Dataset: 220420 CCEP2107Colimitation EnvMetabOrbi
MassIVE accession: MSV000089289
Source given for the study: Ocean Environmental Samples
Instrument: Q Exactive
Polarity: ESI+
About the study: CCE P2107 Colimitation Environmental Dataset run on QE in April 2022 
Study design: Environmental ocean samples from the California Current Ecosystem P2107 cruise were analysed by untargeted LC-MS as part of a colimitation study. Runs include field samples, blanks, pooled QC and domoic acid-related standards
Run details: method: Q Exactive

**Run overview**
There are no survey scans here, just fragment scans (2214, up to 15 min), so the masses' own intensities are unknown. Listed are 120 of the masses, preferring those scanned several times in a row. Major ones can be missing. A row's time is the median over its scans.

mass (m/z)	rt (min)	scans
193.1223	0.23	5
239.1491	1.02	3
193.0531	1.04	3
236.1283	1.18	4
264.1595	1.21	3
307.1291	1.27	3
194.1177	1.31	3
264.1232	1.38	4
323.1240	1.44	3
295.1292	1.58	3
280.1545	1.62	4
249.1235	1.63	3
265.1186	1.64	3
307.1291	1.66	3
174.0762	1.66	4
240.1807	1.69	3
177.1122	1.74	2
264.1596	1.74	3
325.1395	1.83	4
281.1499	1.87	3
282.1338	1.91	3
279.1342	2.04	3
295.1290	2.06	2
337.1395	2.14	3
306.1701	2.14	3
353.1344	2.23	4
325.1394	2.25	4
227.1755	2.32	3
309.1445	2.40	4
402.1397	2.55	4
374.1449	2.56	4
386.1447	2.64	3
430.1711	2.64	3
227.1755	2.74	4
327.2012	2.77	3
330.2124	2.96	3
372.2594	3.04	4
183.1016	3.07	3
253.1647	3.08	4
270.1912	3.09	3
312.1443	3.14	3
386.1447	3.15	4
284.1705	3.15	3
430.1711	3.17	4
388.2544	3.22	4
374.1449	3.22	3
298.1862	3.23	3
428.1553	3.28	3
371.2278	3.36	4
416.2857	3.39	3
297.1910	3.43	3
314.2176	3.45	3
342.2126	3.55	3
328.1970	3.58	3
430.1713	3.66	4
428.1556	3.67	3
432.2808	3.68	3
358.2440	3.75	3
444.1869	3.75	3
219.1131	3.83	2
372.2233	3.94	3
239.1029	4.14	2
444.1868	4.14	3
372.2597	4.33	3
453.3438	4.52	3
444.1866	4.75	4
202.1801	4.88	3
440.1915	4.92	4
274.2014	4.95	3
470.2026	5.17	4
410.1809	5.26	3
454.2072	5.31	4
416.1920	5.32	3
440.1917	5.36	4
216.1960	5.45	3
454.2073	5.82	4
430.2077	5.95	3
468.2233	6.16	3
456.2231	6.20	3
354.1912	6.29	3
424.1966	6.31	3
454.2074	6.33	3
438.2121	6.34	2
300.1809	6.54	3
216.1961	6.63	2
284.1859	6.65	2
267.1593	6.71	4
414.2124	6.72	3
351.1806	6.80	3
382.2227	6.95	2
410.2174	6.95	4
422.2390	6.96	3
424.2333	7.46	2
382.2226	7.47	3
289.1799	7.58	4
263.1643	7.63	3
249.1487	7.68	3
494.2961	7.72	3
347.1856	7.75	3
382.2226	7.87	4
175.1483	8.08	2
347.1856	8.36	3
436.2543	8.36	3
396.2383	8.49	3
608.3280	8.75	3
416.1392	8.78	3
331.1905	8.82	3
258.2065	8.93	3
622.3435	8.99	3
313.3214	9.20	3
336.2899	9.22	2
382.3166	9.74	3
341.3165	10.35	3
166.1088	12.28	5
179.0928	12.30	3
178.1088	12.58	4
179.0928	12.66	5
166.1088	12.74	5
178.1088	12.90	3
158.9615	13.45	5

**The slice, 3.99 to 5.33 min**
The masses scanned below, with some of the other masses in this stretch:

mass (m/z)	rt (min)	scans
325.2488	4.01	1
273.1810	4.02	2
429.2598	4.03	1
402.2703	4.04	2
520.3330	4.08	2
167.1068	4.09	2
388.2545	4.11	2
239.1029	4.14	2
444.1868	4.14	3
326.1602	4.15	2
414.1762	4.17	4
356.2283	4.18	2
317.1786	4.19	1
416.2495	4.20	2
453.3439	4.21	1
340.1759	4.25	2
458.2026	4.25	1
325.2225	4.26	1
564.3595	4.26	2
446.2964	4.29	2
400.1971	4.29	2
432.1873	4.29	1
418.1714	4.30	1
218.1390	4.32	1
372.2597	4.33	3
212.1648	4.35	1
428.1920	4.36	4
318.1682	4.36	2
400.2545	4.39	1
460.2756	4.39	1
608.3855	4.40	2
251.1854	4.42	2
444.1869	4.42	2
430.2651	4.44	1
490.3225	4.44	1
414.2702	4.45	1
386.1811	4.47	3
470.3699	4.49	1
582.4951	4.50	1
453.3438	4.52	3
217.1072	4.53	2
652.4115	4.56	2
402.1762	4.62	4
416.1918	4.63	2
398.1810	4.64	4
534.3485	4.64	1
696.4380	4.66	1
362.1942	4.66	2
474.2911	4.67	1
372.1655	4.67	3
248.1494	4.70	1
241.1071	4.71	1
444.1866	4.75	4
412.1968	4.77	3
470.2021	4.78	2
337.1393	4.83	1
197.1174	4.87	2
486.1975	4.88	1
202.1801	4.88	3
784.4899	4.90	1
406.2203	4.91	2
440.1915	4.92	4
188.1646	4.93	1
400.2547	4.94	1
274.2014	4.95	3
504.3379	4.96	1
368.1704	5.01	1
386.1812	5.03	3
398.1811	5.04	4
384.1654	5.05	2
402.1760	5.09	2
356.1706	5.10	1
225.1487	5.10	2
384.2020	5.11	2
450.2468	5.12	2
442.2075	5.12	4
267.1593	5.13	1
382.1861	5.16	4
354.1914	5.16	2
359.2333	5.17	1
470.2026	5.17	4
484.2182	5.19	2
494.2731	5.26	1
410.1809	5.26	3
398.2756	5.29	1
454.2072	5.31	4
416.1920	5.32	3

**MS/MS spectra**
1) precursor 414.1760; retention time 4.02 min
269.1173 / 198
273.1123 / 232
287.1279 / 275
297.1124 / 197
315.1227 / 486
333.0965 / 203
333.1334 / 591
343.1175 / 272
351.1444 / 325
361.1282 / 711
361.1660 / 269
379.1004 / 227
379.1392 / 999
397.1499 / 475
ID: Ion C19H28NO9+, likely [M+NH4]+ of C19H24O9; structure open.
Peak formulas, by exact mass:
397.1499 C19H25O9+ loss of NH3
379.1392 C19H23O8+ loss of H2O + NH3
361.1282 C19H21O7+ loss of 2 H2O + NH3
351.1444 C18H23O7+ loss of CH5NO2
343.1175 C19H19O6+
333.1334 C18H21O6+
333.0965 C17H17O7+
315.1227 C18H19O5+
297.1124 C18H17O4+
287.1279 C17H19O4+
273.1123 C16H17O4+
269.1173 C17H17O3+

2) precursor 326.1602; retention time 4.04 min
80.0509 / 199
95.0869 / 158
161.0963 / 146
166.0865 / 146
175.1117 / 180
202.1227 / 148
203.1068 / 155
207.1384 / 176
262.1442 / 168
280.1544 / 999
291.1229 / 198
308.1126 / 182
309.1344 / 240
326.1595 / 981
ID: The ion is C16H24NO6+.
Peak formulas, by exact mass:
326.1595 C16H24NO6+ (precursor)
309.1344 C16H21O6+ loss of NH3
291.1229 C16H19O5+ loss of H2O + NH3
280.1544 C15H22NO4+ loss of CH2O2
262.1442 C15H20NO3+ loss of CH2O2 + H2O
207.1384 C13H19O2+
203.1068 C13H15O2+
202.1227 C13H16NO+
175.1117 C12H15O+
166.0865 C9H12NO2+
161.0963 C11H13O+

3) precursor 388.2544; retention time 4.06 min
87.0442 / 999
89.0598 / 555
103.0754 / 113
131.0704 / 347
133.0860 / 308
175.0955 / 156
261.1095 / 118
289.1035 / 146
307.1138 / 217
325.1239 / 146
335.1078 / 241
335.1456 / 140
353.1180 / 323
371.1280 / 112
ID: Tentatively Octaethylene glycol, OCCOCCOCCOCCOCCOCCOCCOCCO (C16H34O9, [M+NH4]+). A better scan would help confirm this.
Peak formulas, by exact mass:
133.0860 C6H13O3+
131.0704 C6H11O3+
103.0754 C5H11O2+
89.0598 C4H9O2+
87.0442 C4H7O2+
Possible structures for C16H34O9 [M+NH4]+ (probability):
0.52 Octaethylene glycol, OCCOCCOCCOCCOCCOCCOCCOCCO
0.48 not listed

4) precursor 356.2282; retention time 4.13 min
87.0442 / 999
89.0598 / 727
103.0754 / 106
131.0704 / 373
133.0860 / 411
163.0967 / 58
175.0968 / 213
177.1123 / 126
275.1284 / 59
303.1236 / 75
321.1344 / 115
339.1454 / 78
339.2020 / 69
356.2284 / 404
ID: Ion C15H34NO8+, likely [M+NH4]+ of C15H30O8; structure open.
Peak formulas, by exact mass:
356.2284 C15H34NO8+ (precursor)
339.2020 C15H31O8+ loss of NH3
177.1123 C8H17O4+
175.0968 C8H15O4+
163.0967 C7H15O4+
133.0860 C6H13O3+
131.0704 C6H11O3+
103.0754 C5H11O2+
89.0598 C4H9O2+
87.0442 C4H7O2+
Possible structures for C15H30O8 [M+NH4]+ (probability):
0.40 COCCOCCOCCOCCOCCOCCC(=O)OC
0.04 COCCOCCOCCOCCOCCOCCOCC=O
0.56 not listed

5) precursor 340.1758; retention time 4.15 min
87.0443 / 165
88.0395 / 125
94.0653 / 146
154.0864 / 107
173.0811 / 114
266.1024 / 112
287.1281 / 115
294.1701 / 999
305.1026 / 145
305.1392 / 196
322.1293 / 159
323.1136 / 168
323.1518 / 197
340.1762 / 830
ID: The ion is C17H26NO6+.
Peak formulas, by exact mass:
340.1762 C17H26NO6+ (precursor)
305.1392 C17H21O5+ loss of H2O + NH3
294.1701 C16H24NO4+ loss of CH2O2
287.1281 C17H19O4+ loss of 2 H2O + NH3
266.1024 C13H16NO5+ loss of C4H10O
173.0811 C8H13O4+
154.0864 C8H12NO2+
94.0653 C6H8N+
88.0395 C3H6NO2+
87.0443 C4H7O2+

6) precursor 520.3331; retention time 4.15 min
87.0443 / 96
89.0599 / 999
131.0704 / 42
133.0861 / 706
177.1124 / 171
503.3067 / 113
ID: C22H46O12, seen as [M+NH4]+. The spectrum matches undecaethylene glycol, OCCOCCOCCOCCOCCOCCOCCOCCOCCOCCOCCO (MSI level 2).
Peak formulas, by exact mass:
503.3067 C22H47O12+ loss of NH3
177.1124 C8H17O4+ from *CCOCCOCCOCCO
133.0861 C6H13O3+ from *CCOCCOCCO
131.0704 C6H11O3+
89.0599 C4H9O2+ from *CCOCCO
87.0443 C4H7O2+

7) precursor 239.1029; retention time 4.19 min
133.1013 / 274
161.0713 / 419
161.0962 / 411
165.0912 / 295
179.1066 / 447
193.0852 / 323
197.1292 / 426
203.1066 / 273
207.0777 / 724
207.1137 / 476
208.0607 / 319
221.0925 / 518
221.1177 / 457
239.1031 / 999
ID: Ion C11H15N2O4+, likely [M+H]+ of C11H14N2O4; structure open.
Peak formulas, by exact mass:
239.1031 C11H15N2O4+ (precursor)
221.0925 C11H13N2O3+ loss of H2O
208.0607 C10H10NO4+ loss of CH5N
165.0912 C10H13O2+ loss of CH2N2O2
161.0713 C9H9N2O+ loss of C2H6O3
133.1013 C10H13+

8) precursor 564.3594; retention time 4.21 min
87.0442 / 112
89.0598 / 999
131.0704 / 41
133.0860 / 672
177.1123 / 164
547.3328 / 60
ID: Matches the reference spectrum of dodecaethylene glycol. Formula C24H50O13, ion [M+NH4]+, structure OCCOCCOCCOCCOCCOCCOCCOCCOCCOCCOCCOCCO.
Peak formulas, by exact mass:
547.3328 C24H51O13+ loss of NH3
177.1123 C8H17O4+ from *CCOCCOCCOCCO
133.0860 C6H13O3+ from *CCOCCOCCO
131.0704 C6H11O3+
89.0598 C4H9O2+ from *CCOCCO
87.0442 C4H7O2+

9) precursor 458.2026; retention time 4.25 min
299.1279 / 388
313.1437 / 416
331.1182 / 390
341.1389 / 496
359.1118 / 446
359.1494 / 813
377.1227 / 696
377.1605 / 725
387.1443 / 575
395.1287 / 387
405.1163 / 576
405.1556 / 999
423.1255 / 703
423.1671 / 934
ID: The ion is C21H32NO10+.
Peak formulas, by exact mass:
405.1556 C21H25O8+ loss of 2 H2O + NH3
387.1443 C21H23O7+
377.1605 C20H25O7+
377.1227 C19H21O8+
359.1494 C20H23O6+
341.1389 C20H21O5+
331.1182 C18H19O6+
313.1437 C19H21O4+
299.1279 C18H19O4+

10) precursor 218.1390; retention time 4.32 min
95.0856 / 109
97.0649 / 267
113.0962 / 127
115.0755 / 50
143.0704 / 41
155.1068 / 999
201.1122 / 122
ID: The ion is C10H20NO4+.
Peak formulas, by exact mass:
201.1122 C10H17O4+ loss of NH3
155.1068 C9H15O2+ loss of CH5NO2
143.0704 C7H11O3+ loss of C3H9NO
115.0755 C6H11O2+
113.0962 C7H13O+
97.0649 C6H9O+
95.0856 C7H11+

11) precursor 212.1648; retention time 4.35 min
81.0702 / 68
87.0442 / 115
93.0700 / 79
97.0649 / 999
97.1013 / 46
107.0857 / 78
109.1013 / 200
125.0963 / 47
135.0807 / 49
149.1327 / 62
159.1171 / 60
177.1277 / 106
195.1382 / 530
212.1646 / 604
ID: The ion is C12H22NO2+.
Peak formulas, by exact mass:
212.1646 C12H22NO2+ (precursor)
195.1382 C12H19O2+ loss of NH3
177.1277 C12H17O+ loss of H2O + NH3
159.1171 C12H15+ loss of 2 H2O + NH3
149.1327 C11H17+ loss of CH5NO2
135.0807 C9H11O+
125.0963 C8H13O+ loss of C4H9NO
109.1013 C8H13+
107.0857 C8H11+
97.1013 C7H13+
97.0649 C6H9O+
93.0700 C7H9+
87.0442 C4H7O2+
81.0702 C6H9+

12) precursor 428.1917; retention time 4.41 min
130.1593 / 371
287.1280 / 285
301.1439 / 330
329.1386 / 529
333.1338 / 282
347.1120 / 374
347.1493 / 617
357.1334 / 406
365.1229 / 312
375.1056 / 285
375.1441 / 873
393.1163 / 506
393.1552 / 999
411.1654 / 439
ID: The ion is C20H30NO9+.
Peak formulas, by exact mass:
411.1654 C20H27O9+ loss of NH3
393.1552 C20H25O8+ loss of H2O + NH3
375.1441 C20H23O7+ loss of 2 H2O + NH3
365.1229 C18H21O8+
357.1334 C20H21O6+
347.1493 C19H23O6+
347.1120 C18H19O7+
333.1338 C18H21O6+
329.1386 C19H21O5+
301.1439 C18H21O4+
287.1280 C17H19O4+

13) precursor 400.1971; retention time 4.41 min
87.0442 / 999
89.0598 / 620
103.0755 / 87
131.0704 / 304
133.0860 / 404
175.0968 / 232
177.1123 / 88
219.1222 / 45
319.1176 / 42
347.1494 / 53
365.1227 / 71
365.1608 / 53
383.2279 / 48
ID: Ion C19H30NO8+, likely [M+NH4]+ of C19H26O8; structure open.
Peak formulas, by exact mass:
365.1608 C19H25O7+ loss of H2O + NH3
347.1494 C19H23O6+ loss of 2 H2O + NH3
319.1176 C17H19O6+
219.1222 C10H19O5+
177.1123 C8H17O4+
175.0968 C8H15O4+
133.0860 C6H13O3+
131.0704 C6H11O3+
103.0755 C5H11O2+
89.0598 C4H9O2+
87.0442 C4H7O2+

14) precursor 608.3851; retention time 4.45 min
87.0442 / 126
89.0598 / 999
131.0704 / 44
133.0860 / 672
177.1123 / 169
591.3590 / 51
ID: Tentative: HO-PEG13-OH (C26H54O14, [M+NH4]+), O(CCOCCOCCOCCOCCO)CCOCCOCCOCCOCCOCCOCCOCCO, or a close isomer.
Peak formulas, by exact mass:
177.1123 C8H17O4+
133.0860 C6H13O3+
89.0598 C4H9O2+
87.0442 C4H7O2+

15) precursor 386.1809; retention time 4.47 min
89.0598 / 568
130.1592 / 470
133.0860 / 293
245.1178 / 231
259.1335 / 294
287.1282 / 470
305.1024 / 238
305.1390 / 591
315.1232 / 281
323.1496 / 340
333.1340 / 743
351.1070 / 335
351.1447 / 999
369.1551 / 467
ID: The ion is C18H28NO8+.
Peak formulas, by exact mass:
369.1551 C18H25O8+ loss of NH3
351.1447 C18H23O7+ loss of H2O + NH3
333.1340 C18H21O6+ loss of 2 H2O + NH3
323.1496 C17H23O6+ loss of CH5NO2
315.1232 C18H19O5+
305.1390 C17H21O5+
305.1024 C16H17O6+
287.1282 C17H19O4+
259.1335 C16H19O3+
245.1178 C15H17O3+
133.0860 C6H13O3+
89.0598 C4H9O2+

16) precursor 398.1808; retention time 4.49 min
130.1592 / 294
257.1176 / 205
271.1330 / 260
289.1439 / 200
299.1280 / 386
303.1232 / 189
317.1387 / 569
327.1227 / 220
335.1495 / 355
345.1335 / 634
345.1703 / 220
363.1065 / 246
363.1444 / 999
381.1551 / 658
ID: The ion is C19H28NO8+.
Peak formulas, by exact mass:
381.1551 C19H25O8+ loss of NH3
363.1444 C19H23O7+ loss of H2O + NH3
345.1335 C19H21O6+ loss of 2 H2O + NH3
335.1495 C18H23O6+ loss of CH5NO2
327.1227 C19H19O5+
317.1387 C18H21O5+
303.1232 C17H19O5+
299.1280 C18H19O4+
289.1439 C17H21O4+
271.1330 C17H19O3+
257.1176 C16H17O3+

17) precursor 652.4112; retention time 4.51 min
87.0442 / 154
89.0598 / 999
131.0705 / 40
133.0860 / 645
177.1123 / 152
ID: [M+NH4]+ of C28H58O15. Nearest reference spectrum HO-PEG14-OH, OCCOCCOCCOCCOCCOCCOCCOCCOCCOCCOCCOCCOCCOCCO; the fit is partial, so an isomer is as likely.
Peak formulas, by exact mass:
177.1123 C8H17O4+
133.0860 C6H13O3+
131.0705 C6H11O3+
89.0598 C4H9O2+
87.0442 C4H7O2+

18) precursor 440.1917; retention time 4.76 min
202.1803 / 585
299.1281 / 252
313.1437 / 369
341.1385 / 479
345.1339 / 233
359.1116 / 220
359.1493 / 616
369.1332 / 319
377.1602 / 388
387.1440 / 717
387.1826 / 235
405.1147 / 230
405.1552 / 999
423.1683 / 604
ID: The ion is C21H30NO9+.
Peak formulas, by exact mass:
405.1552 C21H25O8+ loss of H2O + NH3
387.1440 C21H23O7+ loss of 2 H2O + NH3
377.1602 C20H25O7+ loss of CH5NO2
369.1332 C21H21O6+
359.1493 C20H23O6+
345.1339 C19H21O6+
341.1385 C20H21O5+
313.1437 C19H21O4+
299.1281 C18H19O4+
202.1803 C11H24NO2+

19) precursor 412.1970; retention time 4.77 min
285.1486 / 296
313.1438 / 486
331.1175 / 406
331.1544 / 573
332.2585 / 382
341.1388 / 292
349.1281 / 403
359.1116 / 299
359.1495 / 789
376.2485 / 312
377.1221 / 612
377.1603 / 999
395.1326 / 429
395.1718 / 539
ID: The ion is C20H30NO8+.
Peak formulas, by exact mass:
377.1603 C20H25O7+ loss of H2O + NH3
359.1495 C20H23O6+ loss of 2 H2O + NH3
349.1281 C18H21O7+
341.1388 C20H21O5+
331.1544 C19H23O5+
331.1175 C18H19O6+
313.1438 C19H21O4+
285.1486 C18H21O3+

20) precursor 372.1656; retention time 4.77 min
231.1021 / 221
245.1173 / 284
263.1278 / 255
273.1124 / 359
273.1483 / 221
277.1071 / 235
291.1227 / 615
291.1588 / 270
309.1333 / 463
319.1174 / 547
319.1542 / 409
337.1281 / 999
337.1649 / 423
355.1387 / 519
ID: Ion C17H26NO8+, likely [M+NH4]+ of C17H22O8; structure open.
Peak formulas, by exact mass:
355.1387 C17H23O8+ loss of NH3
337.1281 C17H21O7+ loss of H2O + NH3
319.1174 C17H19O6+ loss of 2 H2O + NH3
309.1333 C16H21O6+ loss of CH5NO2
291.1227 C16H19O5+
277.1071 C15H17O5+
273.1124 C16H17O4+
263.1278 C15H19O4+
245.1173 C15H17O3+
231.1021 C14H15O3+

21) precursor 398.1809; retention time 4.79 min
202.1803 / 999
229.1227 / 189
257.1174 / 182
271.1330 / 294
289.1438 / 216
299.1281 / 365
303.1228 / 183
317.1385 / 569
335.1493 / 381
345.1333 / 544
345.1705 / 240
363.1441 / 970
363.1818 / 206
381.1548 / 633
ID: The ion is C19H28NO8+.
Peak formulas, by exact mass:
381.1548 C19H25O8+ loss of NH3
363.1441 C19H23O7+ loss of H2O + NH3
345.1333 C19H21O6+ loss of 2 H2O + NH3
335.1493 C18H23O6+ loss of CH5NO2
317.1385 C18H21O5+
303.1228 C17H19O5+
299.1281 C18H19O4+
289.1438 C17H21O4+
271.1330 C17H19O3+
257.1174 C16H17O3+
229.1227 C15H17O2+
202.1803 C11H24NO2+

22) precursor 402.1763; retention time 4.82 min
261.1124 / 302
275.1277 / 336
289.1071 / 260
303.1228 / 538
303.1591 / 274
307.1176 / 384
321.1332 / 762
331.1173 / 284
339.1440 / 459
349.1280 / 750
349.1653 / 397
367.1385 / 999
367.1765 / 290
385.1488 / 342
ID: The ion is C18H28NO9+.
Peak formulas, by exact mass:
385.1488 C18H25O9+ loss of NH3
367.1385 C18H23O8+ loss of H2O + NH3
349.1280 C18H21O7+ loss of 2 H2O + NH3
339.1440 C17H23O7+ loss of CH5NO2
331.1173 C18H19O6+
321.1332 C17H21O6+
307.1176 C16H19O6+
303.1228 C17H19O5+
289.1071 C16H17O5+
275.1277 C16H19O4+
261.1124 C15H17O4+

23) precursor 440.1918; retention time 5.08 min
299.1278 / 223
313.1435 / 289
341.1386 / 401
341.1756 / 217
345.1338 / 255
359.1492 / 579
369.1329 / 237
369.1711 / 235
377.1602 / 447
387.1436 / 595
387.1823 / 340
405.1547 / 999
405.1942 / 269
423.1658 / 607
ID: Ion C21H30NO9+, likely [M+NH4]+ of C21H26O9; structure open.
Peak formulas, by exact mass:
423.1658 C21H27O9+ loss of NH3
405.1547 C21H25O8+ loss of H2O + NH3
387.1436 C21H23O7+ loss of 2 H2O + NH3
377.1602 C20H25O7+ loss of CH5NO2
369.1329 C21H21O6+
359.1492 C20H23O6+
345.1338 C19H21O6+
341.1386 C20H21O5+
313.1435 C19H21O4+
299.1278 C18H19O4+

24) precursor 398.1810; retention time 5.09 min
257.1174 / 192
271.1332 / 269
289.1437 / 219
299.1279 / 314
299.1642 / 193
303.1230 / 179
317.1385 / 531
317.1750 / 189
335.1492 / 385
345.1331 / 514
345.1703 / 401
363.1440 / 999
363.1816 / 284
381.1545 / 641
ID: Ion C19H28NO8+, likely [M+NH4]+ of C19H24O8; structure open.
Peak formulas, by exact mass:
381.1545 C19H25O8+ loss of NH3
363.1440 C19H23O7+ loss of H2O + NH3
345.1331 C19H21O6+ loss of 2 H2O + NH3
335.1492 C18H23O6+ loss of CH5NO2
317.1385 C18H21O5+
303.1230 C17H19O5+
299.1279 C18H19O4+
289.1437 C17H21O4+
271.1332 C17H19O3+
257.1174 C16H17O3+

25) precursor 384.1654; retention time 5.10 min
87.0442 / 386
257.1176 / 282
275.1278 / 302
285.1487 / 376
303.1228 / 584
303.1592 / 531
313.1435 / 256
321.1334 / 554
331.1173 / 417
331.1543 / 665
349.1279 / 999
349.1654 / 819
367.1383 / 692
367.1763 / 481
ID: Ion C18H26NO8+, likely [M+NH4]+ of C18H22O8; structure open.
Peak formulas, by exact mass:
367.1383 C18H23O8+ loss of NH3
349.1279 C18H21O7+ loss of H2O + NH3
331.1173 C18H19O6+ loss of 2 H2O + NH3
321.1334 C17H21O6+ loss of CH5NO2
303.1228 C17H19O5+
275.1278 C16H19O4+
257.1176 C16H17O3+
87.0442 C4H7O2+

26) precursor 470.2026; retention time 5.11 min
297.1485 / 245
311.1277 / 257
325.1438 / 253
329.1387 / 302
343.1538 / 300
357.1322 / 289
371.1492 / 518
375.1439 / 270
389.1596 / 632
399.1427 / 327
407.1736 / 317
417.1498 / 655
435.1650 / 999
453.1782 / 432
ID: Ion C22H32NO10+, likely [M+NH4]+ of C22H28O10; structure open.
Peak formulas, by exact mass:
435.1650 C22H27O9+ loss of H2O + NH3
389.1596 C21H25O7+
375.1439 C20H23O7+
371.1492 C21H23O6+
343.1538 C20H23O5+
329.1387 C19H21O5+
325.1438 C20H21O4+
311.1277 C19H19O4+
297.1485 C19H21O3+

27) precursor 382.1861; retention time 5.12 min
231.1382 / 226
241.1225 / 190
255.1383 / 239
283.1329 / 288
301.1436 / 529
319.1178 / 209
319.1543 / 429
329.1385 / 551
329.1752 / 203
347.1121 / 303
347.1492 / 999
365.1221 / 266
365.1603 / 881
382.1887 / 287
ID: Ion C19H28NO7+, likely [M+NH4]+ of C19H24O7; structure open.
Peak formulas, by exact mass:
382.1887 C19H28NO7+ (precursor)
365.1603 C19H25O7+ loss of NH3
347.1492 C19H23O6+ loss of H2O + NH3
329.1385 C19H21O5+ loss of 2 H2O + NH3
319.1543 C18H23O5+ loss of CH5NO2
319.1178 C17H19O6+
301.1436 C18H21O4+
283.1329 C18H19O3+
255.1383 C17H19O2+
241.1225 C16H17O2+
231.1382 C15H19O2+

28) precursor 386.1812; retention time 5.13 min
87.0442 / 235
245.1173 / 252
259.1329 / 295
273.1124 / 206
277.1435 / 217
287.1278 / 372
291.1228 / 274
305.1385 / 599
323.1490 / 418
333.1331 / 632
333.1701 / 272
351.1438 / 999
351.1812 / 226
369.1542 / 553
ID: Ion C18H28NO8+, likely [M+NH4]+ of C18H24O8; structure open.
Peak formulas, by exact mass:
369.1542 C18H25O8+ loss of NH3
351.1438 C18H23O7+ loss of H2O + NH3
333.1331 C18H21O6+ loss of 2 H2O + NH3
323.1490 C17H23O6+ loss of CH5NO2
305.1385 C17H21O5+
291.1228 C16H19O5+
287.1278 C17H19O4+
277.1435 C16H21O4+
273.1124 C16H17O4+
259.1329 C16H19O3+
245.1173 C15H17O3+
87.0442 C4H7O2+

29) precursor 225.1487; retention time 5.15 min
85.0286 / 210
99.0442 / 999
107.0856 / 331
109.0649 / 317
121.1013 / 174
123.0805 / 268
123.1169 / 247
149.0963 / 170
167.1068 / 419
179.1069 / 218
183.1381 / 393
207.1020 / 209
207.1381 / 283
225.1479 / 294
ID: The ion is C13H21O3+.
Peak formulas, by exact mass:
225.1479 C13H21O3+ (precursor)
207.1381 C13H19O2+ loss of H2O
183.1381 C11H19O2+ loss of C2H2O
179.1069 C11H15O2+ loss of C2H6O
167.1068 C10H15O2+ loss of C3H6O
149.0963 C10H13O+ loss of C3H8O2
123.1169 C9H15+
123.0805 C8H11O+
121.1013 C9H13+
109.0649 C7H9O+
107.0856 C8H11+
99.0442 C5H7O2+
85.0286 C4H5O2+

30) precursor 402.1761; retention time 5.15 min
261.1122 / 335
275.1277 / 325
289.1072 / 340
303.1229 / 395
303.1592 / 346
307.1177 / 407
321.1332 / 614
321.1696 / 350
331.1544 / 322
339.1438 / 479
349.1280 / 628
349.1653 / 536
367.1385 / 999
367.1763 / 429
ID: Ion C18H28NO9+, likely [M+NH4]+ of C18H24O9; structure open.
Peak formulas, by exact mass:
367.1385 C18H23O8+ loss of H2O + NH3
349.1280 C18H21O7+ loss of 2 H2O + NH3
339.1438 C17H23O7+ loss of CH5NO2
321.1332 C17H21O6+
307.1177 C16H19O6+
303.1229 C17H19O5+
289.1072 C16H17O5+
275.1277 C16H19O4+
261.1122 C15H17O4+

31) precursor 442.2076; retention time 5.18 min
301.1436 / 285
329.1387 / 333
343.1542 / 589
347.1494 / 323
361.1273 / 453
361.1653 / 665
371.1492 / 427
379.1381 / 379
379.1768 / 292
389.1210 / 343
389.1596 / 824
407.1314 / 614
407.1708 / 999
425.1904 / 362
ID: Ion C21H32NO9+, likely [M+NH4]+ of C21H28O9; structure open.
Peak formulas, by exact mass:
407.1708 C21H27O8+ loss of H2O + NH3
389.1596 C21H25O7+ loss of 2 H2O + NH3
379.1381 C19H23O8+
371.1492 C21H23O6+
361.1653 C20H25O6+
347.1494 C19H23O6+
343.1542 C20H23O5+
329.1387 C19H21O5+
301.1436 C18H21O4+

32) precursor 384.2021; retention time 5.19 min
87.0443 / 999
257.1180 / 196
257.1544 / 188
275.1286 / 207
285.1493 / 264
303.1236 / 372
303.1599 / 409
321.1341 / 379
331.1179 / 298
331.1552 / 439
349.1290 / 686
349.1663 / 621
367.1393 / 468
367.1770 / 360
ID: Ion C19H30NO7+, likely [M+NH4]+ of C19H26O7; structure open.
Peak formulas, by exact mass:
331.1552 C19H23O5+ loss of 2 H2O + NH3
321.1341 C17H21O6+
303.1599 C18H23O4+
303.1236 C17H19O5+
285.1493 C18H21O3+
275.1286 C16H19O4+
257.1544 C17H21O2+
257.1180 C16H17O3+
87.0443 C4H7O2+

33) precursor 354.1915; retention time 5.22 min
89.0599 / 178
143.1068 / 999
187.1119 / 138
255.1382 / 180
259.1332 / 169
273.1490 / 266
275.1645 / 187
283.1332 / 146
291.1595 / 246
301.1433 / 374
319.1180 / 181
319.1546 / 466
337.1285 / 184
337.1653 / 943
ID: Ion C18H28NO6+, likely [M+NH4]+ of C18H24O6; structure open.
Peak formulas, by exact mass:
337.1653 C18H25O6+ loss of NH3
319.1546 C18H23O5+ loss of H2O + NH3
301.1433 C18H21O4+ loss of 2 H2O + NH3
291.1595 C17H23O4+ loss of CH5NO2
283.1332 C18H19O3+
275.1645 C17H23O3+ loss of CH5NO3
273.1490 C17H21O3+
259.1332 C16H19O3+
255.1382 C17H19O2+
187.1119 C13H15O+
143.1068 C8H15O2+
89.0599 C4H9O2+

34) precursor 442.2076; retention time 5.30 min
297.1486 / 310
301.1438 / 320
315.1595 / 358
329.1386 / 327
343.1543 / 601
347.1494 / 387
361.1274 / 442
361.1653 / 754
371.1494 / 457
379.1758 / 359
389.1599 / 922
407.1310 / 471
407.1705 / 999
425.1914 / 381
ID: Ion C21H32NO9+, likely [M+NH4]+ of C21H28O9; structure open.
Peak formulas, by exact mass:
407.1705 C21H27O8+ loss of H2O + NH3
389.1599 C21H25O7+ loss of 2 H2O + NH3
379.1758 C20H27O7+ loss of CH5NO2
371.1494 C21H23O6+
361.1653 C20H25O6+
347.1494 C19H23O6+
343.1543 C20H23O5+
329.1386 C19H21O5+
315.1595 C19H23O4+
301.1438 C18H21O4+
297.1486 C19H21O3+

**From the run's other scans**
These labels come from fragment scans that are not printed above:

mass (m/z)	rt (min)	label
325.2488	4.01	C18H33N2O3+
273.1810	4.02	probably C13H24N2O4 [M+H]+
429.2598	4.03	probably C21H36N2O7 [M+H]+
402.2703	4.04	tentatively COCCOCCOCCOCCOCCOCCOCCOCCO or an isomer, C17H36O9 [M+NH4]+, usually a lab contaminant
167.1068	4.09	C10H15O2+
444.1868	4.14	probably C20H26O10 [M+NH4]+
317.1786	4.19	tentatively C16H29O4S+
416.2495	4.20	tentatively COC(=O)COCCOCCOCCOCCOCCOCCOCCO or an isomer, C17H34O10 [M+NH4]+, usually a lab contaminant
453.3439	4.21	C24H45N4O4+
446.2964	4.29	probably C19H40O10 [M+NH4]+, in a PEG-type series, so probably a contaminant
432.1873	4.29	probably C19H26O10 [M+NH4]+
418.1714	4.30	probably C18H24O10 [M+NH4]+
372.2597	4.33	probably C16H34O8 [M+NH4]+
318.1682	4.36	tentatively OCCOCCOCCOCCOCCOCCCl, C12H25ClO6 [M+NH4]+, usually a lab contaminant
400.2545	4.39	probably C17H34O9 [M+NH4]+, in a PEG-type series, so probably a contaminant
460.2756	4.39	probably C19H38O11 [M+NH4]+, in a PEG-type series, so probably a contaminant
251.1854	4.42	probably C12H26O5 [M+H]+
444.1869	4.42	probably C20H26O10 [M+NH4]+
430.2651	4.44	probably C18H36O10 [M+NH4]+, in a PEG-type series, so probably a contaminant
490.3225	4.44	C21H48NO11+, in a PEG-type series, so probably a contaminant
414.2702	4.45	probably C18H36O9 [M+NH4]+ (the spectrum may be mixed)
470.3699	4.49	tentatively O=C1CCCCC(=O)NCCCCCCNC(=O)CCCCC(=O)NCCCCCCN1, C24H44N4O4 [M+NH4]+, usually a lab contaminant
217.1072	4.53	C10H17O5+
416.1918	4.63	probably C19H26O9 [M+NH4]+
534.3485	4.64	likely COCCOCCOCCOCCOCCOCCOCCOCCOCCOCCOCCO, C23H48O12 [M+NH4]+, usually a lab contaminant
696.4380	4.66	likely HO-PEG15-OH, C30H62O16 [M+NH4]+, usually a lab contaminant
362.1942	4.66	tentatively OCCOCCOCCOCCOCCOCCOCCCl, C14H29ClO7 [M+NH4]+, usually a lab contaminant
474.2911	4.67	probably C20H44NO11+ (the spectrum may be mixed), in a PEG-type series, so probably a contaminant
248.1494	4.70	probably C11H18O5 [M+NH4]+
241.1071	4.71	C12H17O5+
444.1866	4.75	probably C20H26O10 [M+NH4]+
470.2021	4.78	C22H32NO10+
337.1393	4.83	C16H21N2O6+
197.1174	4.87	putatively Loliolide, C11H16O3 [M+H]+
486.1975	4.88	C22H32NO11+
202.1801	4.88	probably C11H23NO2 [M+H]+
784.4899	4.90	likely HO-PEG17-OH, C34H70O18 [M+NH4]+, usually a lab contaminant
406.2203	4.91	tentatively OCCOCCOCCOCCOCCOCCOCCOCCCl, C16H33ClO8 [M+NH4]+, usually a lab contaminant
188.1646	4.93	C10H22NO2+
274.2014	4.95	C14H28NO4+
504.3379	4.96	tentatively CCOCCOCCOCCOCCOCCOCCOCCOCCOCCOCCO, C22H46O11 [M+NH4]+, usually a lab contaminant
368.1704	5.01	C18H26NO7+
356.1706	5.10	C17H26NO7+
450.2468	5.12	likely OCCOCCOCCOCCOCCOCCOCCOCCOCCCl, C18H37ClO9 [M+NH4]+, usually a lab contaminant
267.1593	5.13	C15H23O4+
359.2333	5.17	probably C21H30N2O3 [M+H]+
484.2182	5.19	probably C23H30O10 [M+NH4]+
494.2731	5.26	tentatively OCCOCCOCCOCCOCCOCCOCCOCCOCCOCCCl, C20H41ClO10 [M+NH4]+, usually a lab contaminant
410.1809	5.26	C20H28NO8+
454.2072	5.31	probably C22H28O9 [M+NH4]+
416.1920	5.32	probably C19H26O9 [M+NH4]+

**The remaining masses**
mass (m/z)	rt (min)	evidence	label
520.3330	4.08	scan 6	putatively undecaethylene glycol, C22H46O12 [M+NH4]+, usually a lab contaminant
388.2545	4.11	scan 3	tentatively Octaethylene glycol, C16H34O9 [M+NH4]+, usually a lab contaminant
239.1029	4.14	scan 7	probably C11H14N2O4 [M+H]+
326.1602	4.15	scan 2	C16H24NO6+
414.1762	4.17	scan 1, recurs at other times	probably C19H24O9 [M+NH4]+ (perhaps background, or a peak's tail)
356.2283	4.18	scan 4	probably C15H30O8 [M+NH4]+, in a PEG-type series, so probably a contaminant
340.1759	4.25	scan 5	C17H26NO6+
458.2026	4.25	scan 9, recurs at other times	C21H32NO10+ (perhaps background, or a peak's tail)
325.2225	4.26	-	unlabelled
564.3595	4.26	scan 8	putatively dodecaethylene glycol, C24H50O13 [M+NH4]+, usually a lab contaminant
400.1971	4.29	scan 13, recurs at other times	probably C19H26O8 [M+NH4]+ (perhaps background, or a peak's tail)
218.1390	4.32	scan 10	C10H20NO4+
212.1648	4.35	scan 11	C12H22NO2+
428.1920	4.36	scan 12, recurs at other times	C20H30NO9+ (perhaps background, or a peak's tail)
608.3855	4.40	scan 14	tentatively HO-PEG13-OH or an isomer, C26H54O14 [M+NH4]+, usually a lab contaminant
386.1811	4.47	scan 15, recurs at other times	C18H28NO8+ (perhaps background, or a peak's tail)
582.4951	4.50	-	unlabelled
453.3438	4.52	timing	probably [M+H]+ of the molecule that gives 470.3699 (tentatively O=C1CCCCC(=O)NCCCCCCNC(=O)CCCCC(=O)NCCCCCCN1), usually a lab contaminant
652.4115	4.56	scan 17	tentatively HO-PEG14-OH or an isomer, C28H58O15 [M+NH4]+, usually a lab contaminant
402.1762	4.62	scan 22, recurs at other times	C18H28NO9+ (perhaps background, or a peak's tail)
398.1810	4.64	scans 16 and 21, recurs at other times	C19H28NO8+ (perhaps background, or a peak's tail)
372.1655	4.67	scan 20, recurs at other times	probably C17H22O8 [M+NH4]+ (perhaps background, or a peak's tail)
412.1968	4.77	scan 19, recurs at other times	C20H30NO8+ (perhaps background, or a peak's tail)
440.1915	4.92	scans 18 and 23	probably C21H26O9 [M+NH4]+
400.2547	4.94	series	probably a PEG-type polymer or detergent, one of a series with steps of C2H4O
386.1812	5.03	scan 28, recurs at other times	probably C18H24O8 [M+NH4]+ (perhaps background, or a peak's tail)
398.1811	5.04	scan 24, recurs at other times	probably C19H24O8 [M+NH4]+ (perhaps background, or a peak's tail)
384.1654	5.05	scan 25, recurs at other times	probably C18H22O8 [M+NH4]+ (perhaps background, or a peak's tail)
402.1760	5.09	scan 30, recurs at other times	probably C18H24O9 [M+NH4]+ (perhaps background, or a peak's tail)
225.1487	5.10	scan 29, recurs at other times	C13H21O3+ (perhaps background, or a peak's tail)
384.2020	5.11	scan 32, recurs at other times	probably C19H26O7 [M+NH4]+ (perhaps background, or a peak's tail)
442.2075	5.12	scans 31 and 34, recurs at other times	probably C21H28O9 [M+NH4]+ (perhaps background, or a peak's tail)
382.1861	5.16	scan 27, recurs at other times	probably C19H24O7 [M+NH4]+ (perhaps background, or a peak's tail)
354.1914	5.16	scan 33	probably C18H24O6 [M+NH4]+
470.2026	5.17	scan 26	probably C22H28O10 [M+NH4]+
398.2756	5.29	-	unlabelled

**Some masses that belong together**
- At 4.49 min, 2 masses probably come from one molecule, tentatively O=C1CCCCC(=O)NCCCCCCNC(=O)CCCCC(=O)NCCCCCCN1 (C24H44N4O4), usually a lab contaminant: 470.3699 [M+NH4]+ and 453.3438 [M+H]+.